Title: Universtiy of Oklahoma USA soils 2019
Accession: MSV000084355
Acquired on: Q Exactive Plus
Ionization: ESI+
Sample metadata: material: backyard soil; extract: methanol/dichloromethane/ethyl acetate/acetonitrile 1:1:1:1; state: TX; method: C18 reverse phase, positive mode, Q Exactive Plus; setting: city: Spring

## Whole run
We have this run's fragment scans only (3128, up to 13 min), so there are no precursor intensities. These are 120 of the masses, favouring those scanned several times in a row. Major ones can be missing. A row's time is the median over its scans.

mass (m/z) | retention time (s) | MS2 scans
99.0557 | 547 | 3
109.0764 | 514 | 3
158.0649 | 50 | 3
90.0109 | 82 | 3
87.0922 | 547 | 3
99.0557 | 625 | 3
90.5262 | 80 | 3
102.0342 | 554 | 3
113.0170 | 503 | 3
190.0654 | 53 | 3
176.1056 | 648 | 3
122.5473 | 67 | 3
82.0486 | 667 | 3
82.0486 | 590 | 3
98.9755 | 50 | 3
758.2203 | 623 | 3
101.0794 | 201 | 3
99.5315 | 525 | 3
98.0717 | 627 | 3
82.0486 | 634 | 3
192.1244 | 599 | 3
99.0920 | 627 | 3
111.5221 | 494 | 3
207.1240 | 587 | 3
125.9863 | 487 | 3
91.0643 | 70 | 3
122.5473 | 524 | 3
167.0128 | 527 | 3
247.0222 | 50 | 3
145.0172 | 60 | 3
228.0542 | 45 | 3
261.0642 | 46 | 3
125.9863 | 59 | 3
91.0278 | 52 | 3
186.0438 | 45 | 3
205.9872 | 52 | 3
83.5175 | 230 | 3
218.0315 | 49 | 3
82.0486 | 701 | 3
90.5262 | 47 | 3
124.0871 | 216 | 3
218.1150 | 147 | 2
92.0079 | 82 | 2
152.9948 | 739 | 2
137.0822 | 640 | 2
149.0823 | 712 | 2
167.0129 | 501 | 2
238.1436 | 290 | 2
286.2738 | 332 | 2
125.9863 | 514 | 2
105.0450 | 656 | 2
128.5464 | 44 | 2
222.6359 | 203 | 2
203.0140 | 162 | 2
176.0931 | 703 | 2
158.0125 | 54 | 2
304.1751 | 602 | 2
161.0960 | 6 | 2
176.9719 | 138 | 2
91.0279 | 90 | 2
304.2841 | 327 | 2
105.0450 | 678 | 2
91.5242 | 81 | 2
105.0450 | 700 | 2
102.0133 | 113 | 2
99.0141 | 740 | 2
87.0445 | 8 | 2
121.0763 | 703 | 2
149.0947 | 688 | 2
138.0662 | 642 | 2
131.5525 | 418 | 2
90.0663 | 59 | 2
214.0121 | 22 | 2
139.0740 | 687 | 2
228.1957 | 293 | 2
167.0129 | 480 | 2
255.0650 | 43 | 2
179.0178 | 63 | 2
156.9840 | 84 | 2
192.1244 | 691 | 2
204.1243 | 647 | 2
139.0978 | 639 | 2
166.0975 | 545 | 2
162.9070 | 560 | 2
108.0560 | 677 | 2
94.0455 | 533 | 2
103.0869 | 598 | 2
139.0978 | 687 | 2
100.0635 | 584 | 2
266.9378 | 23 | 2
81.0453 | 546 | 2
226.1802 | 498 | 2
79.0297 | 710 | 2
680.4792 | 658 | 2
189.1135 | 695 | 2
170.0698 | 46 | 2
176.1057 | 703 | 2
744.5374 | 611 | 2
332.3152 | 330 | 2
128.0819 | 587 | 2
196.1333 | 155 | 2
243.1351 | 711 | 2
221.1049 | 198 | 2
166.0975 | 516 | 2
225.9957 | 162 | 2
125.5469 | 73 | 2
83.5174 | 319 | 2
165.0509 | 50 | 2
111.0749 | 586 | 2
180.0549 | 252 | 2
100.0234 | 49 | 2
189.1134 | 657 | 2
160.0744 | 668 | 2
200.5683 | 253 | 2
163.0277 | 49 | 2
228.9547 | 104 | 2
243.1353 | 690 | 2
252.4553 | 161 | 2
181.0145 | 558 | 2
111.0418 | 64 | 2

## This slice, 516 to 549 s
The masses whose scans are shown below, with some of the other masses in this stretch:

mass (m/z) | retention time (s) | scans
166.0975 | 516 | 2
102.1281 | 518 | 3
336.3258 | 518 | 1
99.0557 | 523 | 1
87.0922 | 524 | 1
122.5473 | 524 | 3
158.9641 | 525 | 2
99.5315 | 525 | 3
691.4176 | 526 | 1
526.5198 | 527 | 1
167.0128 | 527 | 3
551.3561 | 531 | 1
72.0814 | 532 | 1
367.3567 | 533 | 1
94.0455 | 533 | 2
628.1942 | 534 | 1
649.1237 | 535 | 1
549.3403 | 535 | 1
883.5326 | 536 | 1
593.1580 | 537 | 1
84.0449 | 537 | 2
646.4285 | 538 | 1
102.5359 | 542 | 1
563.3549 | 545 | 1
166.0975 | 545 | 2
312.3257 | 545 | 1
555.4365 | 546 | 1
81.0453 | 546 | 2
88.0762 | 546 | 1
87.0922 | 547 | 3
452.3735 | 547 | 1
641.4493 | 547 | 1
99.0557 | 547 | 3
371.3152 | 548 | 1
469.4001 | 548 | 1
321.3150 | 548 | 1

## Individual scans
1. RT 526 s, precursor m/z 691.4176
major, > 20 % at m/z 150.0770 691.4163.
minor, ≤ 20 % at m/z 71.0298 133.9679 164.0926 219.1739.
Composition C40H60NaO8+; not identified further. This ion alone may not settle the call.

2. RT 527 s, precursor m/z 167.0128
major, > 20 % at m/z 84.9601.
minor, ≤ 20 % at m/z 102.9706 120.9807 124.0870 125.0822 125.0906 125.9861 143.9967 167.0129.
Likely calcium adduct ion: CaC5H7N2O2+.

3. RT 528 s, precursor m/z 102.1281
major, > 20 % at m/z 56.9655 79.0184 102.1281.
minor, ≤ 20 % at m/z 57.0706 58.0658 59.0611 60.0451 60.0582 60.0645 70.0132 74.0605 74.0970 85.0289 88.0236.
Best ion formula, uncertain: C6H16N+. Some main peaks are unassigned, so the spectrum may be mixed.

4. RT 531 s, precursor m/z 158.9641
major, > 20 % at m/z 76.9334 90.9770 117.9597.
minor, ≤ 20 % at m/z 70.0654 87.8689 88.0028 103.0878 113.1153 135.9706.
Reads as salt cluster ion.

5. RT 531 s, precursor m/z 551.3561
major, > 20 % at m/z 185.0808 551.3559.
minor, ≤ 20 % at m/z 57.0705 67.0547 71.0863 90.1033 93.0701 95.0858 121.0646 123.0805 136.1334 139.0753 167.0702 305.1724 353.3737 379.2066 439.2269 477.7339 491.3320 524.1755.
Ion C29H52NaO8+, likely [M+Na]+ of C29H52O8; structure open.
Peak formulas, by exact mass: 57.0705: C4H9+; 67.0547: C5H7+; 71.0863: C5H11+; 93.0701: C7H9+; 95.0858: C7H11+; 121.0646: C8H9O+; 123.0805: C8H11O+; 139.0753: C8H11O2+; 167.0702: C9H11O3+; 185.0808: C9H13O4+; 305.1724: C16H26NaO4+; 491.3320: C27H48NaO6+ loss of C2H4O2; 551.3559: C29H52NaO8+ (precursor)

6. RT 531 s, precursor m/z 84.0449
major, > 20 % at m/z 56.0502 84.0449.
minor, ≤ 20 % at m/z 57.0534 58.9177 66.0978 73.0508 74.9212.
Best ion formula, uncertain: C4H6NO+. A better scan would help confirm this.
Peak formulas, by exact mass: 56.0502: C3H6N+ loss of CO; 84.0449: C4H6NO+ (precursor)

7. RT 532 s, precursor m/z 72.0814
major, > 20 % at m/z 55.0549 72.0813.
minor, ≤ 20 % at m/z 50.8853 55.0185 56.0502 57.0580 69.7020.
Best ion formula, uncertain: C4H10N+.
Peak formulas, by exact mass: 55.0549: C4H7+ loss of NH3; 56.0502: C3H6N+ loss of CH4; 72.0813: C4H10N+ (precursor)

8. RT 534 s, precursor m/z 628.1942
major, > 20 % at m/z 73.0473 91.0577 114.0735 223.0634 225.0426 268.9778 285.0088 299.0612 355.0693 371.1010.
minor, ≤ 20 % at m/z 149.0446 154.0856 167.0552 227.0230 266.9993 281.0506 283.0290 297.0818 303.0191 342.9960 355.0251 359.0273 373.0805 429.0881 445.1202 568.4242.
Reads as siloxane background ion.

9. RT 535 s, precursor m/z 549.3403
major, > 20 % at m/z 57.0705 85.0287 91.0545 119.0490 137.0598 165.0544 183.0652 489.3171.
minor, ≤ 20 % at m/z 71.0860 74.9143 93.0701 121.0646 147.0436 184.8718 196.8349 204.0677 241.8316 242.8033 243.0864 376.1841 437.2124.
Neutral losses: C2H4O2 to 489.3171. By mass alone: 93.0701 C7H9+, 91.0545 C7H7+, 85.0287 C4H5O2+, 71.0860 C5H11+, 57.0705 C4H9+. No confident formula. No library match.

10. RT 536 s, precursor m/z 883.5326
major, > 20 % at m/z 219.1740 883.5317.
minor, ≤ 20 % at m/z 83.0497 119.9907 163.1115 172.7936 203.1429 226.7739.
Best ion formula, uncertain: C52H76NaO10+. This ion alone may not settle the call.
Peak formulas, by exact mass: 83.0497: C5H7O+; 163.1115: C11H15O+; 203.1429: C14H19O+; 883.5317: C52H76NaO10+ (precursor)

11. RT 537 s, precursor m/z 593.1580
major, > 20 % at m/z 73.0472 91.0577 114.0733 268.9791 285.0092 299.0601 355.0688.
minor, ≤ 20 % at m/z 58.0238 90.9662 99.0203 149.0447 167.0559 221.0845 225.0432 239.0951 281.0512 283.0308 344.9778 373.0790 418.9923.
Reads as siloxane background ion.

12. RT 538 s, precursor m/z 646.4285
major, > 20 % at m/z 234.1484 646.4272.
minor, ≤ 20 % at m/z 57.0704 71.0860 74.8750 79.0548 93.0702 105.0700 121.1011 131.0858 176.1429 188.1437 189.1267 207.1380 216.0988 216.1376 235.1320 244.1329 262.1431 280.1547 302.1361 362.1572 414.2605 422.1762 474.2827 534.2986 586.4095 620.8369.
Best ion formula, uncertain: C35H61NNaO8+. A better scan would help confirm this.
Peak formulas, by exact mass: 57.0704: C4H9+; 71.0860: C5H11+; 93.0702: C7H9+; 105.0700: C8H9+; 121.1011: C9H13+; 176.1429: C12H18N+; 188.1437: C13H18N+; 207.1380: C13H19O2+; 216.0988: C11H15NNaO2+; 302.1361: C15H21NNaO4+; 362.1572: C17H25NNaO6+; 414.2605: C23H37NNaO4+; 422.1762: C19H29NNaO8+; 474.2827: C25H41NNaO6+ loss of C10H20O2; 586.4095: C33H57NNaO6+ loss of C2H4O2; 646.4272: C35H61NNaO8+ (precursor)

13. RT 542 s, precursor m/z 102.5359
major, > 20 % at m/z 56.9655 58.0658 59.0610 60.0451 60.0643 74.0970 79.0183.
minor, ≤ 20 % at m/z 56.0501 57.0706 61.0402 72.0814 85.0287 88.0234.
No confident formula. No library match.

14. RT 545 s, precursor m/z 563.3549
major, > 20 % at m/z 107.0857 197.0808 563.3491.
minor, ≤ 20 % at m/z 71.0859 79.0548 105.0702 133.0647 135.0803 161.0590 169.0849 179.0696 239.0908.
By mass alone: 107.0857 C8H11+, 105.0702 C8H9+, 79.0548 C6H7+, 71.0859 C5H11+. Formula candidates: C30H52NaO8+, score 0.33; C27H51N2O10+, score 0.17; C32H51O8+, score 0.14. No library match.

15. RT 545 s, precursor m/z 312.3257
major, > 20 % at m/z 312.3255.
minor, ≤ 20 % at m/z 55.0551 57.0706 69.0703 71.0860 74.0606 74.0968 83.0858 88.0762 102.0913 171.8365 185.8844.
[M+H]+ of C20H41NO; a weak lead is Icosanamide, CCCCCCCCCCCCCCCCCCCC(N)=O or something close to it. Likely class: Fatty Acyls.
Possible structures for C20H41NO [M+H]+ (probability): 0.35 Icosanamide, CCCCCCCCCCCCCCCCCCCC(N)=O; 0.65 not listed
Peak formulas, by exact mass: 55.0551: C4H7+; 57.0706: C4H9+; 69.0703: C5H9+; 71.0860: C5H11+; 74.0606: C3H8NO+; 74.0968: C4H12N+; 83.0858: C6H11+; 88.0762: C4H10NO+; 102.0913: C5H12NO+; 312.3255: C20H42NO+ (precursor)

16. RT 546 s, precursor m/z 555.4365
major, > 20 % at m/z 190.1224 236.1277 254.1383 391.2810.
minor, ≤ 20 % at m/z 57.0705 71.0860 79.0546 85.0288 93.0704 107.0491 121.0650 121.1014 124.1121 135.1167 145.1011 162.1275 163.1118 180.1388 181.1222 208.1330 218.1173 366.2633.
Best ion formula, uncertain: C31H59N2O6+.
Peak formulas, by exact mass: 57.0705: C4H9+; 71.0860: C5H11+; 85.0288: C4H5O2+; 107.0491: C7H7O+; 121.1014: C9H13+; 145.1011: C11H13+; 162.1275: C11H16N+; 163.1118: C11H15O+; 180.1388: C11H18NO+; 181.1222: C11H17O2+; 190.1224: C12H16NO+; 208.1330: C12H18NO2+; 236.1277: C13H18NO3+; 254.1383: C13H20NO4+; 366.2633: C21H36NO4+ loss of C10H23NO2; 391.2810: C19H39N2O6+ loss of C12H20

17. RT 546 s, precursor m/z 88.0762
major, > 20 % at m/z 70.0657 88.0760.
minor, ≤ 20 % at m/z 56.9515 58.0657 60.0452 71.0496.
Ion C4H10NO+, likely [M+H]+ of C4H9NO; structure open.
Possible structures for C4H9NO [M+H]+ (probability): 0.06 2-methylazetidin-2-ol, CC1(O)CCN1; 0.05 3-aminobut-3-en-2-ol, C=C(N)C(C)O; 0.03 1-imino-2-methylpropan-2-ol, CC(C)(O)C=N; 0.86 not listed
Peak formulas, by exact mass: 58.0657: C3H8N+ loss of CH2O; 60.0452: C2H6NO+ loss of C2H4; 70.0657: C4H8N+ loss of H2O; 71.0496: C4H7O+ loss of NH3; 88.0760: C4H10NO+ (precursor)

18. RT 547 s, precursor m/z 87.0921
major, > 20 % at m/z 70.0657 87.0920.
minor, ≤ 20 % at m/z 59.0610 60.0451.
[M+H]+ of C4H10N2; best candidate, uncertain: Piperazine, C1CNCCN1.
Possible structures for C4H10N2 [M+H]+ (probability): 0.69 Piperazine, C1CNCCN1; 0.04 pyrrolidin-3-amine, NC1CCNC1; 0.27 not listed
Peak formulas, by exact mass: 59.0610: C2H7N2+ loss of C2H4; 70.0657: C4H8N+ loss of NH3; 87.0920: C4H11N2+ (precursor)

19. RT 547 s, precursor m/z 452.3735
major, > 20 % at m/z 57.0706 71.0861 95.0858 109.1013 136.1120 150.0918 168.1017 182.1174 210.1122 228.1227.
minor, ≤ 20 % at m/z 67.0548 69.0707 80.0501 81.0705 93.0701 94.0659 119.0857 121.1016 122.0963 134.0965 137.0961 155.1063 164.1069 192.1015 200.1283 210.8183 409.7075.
Best ion formula, uncertain: C27H50NO4+. Likely class: Fatty Acyls.
Peak formulas, by exact mass: 57.0706: C4H9+; 67.0548: C5H7+; 71.0861: C5H11+; 81.0705: C6H9+; 93.0701: C7H9+; 95.0858: C7H11+; 109.1013: C8H13+; 119.0857: C9H11+; 121.1016: C9H13+; 134.0965: C9H12N+; 136.1120: C9H14N+; 137.0961: C9H13O+; 150.0918: C9H12NO+; 155.1063: C9H15O2+; 164.1069: C10H14NO+; 168.1017: C9H14NO2+; 182.1174: C10H16NO2+; 200.1283: C10H18NO3+; 210.1122: C11H16NO3+; 228.1227: C11H18NO4+

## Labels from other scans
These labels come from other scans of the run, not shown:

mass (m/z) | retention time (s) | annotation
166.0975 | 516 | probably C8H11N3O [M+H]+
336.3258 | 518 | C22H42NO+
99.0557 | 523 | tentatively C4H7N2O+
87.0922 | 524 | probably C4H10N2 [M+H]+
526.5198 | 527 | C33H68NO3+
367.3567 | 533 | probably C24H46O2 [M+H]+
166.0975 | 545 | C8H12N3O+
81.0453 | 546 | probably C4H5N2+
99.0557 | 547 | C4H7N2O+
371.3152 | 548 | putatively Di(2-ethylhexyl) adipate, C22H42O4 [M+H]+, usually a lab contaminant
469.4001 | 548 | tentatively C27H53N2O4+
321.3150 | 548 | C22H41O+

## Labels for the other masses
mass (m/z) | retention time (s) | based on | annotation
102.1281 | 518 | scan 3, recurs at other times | tentatively C6H16N+ (the spectrum may be mixed) (perhaps background, or a peak's tail)
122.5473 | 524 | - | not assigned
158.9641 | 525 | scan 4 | probably a salt cluster ion
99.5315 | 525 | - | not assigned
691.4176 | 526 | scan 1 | probably C40H60NaO8+
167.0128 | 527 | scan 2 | probably a calcium adduct ion
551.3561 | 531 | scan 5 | probably C29H52O8 [M+Na]+
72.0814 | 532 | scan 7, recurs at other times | tentatively C4H10N+ (perhaps background, or a peak's tail)
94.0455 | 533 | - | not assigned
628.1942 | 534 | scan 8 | probably a siloxane background ion
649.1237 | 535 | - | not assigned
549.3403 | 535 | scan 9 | not assigned
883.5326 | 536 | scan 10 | tentatively C52H76NaO10+
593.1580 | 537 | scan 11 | probably a siloxane background ion
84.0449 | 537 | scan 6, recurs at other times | tentatively C4H6NO+ (perhaps background, or a peak's tail)
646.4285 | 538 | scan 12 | tentatively C35H61NNaO8+
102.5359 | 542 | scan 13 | not assigned
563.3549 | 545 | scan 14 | not assigned
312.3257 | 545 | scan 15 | tentatively Icosanamide or an isomer, C20H41NO [M+H]+
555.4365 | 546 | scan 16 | tentatively C31H59N2O6+
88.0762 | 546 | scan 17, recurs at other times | probably C4H9NO [M+H]+ (perhaps background, or a peak's tail)
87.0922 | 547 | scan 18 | tentatively Piperazine, C4H10N2 [M+H]+
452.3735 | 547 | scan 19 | tentatively C27H50NO4+
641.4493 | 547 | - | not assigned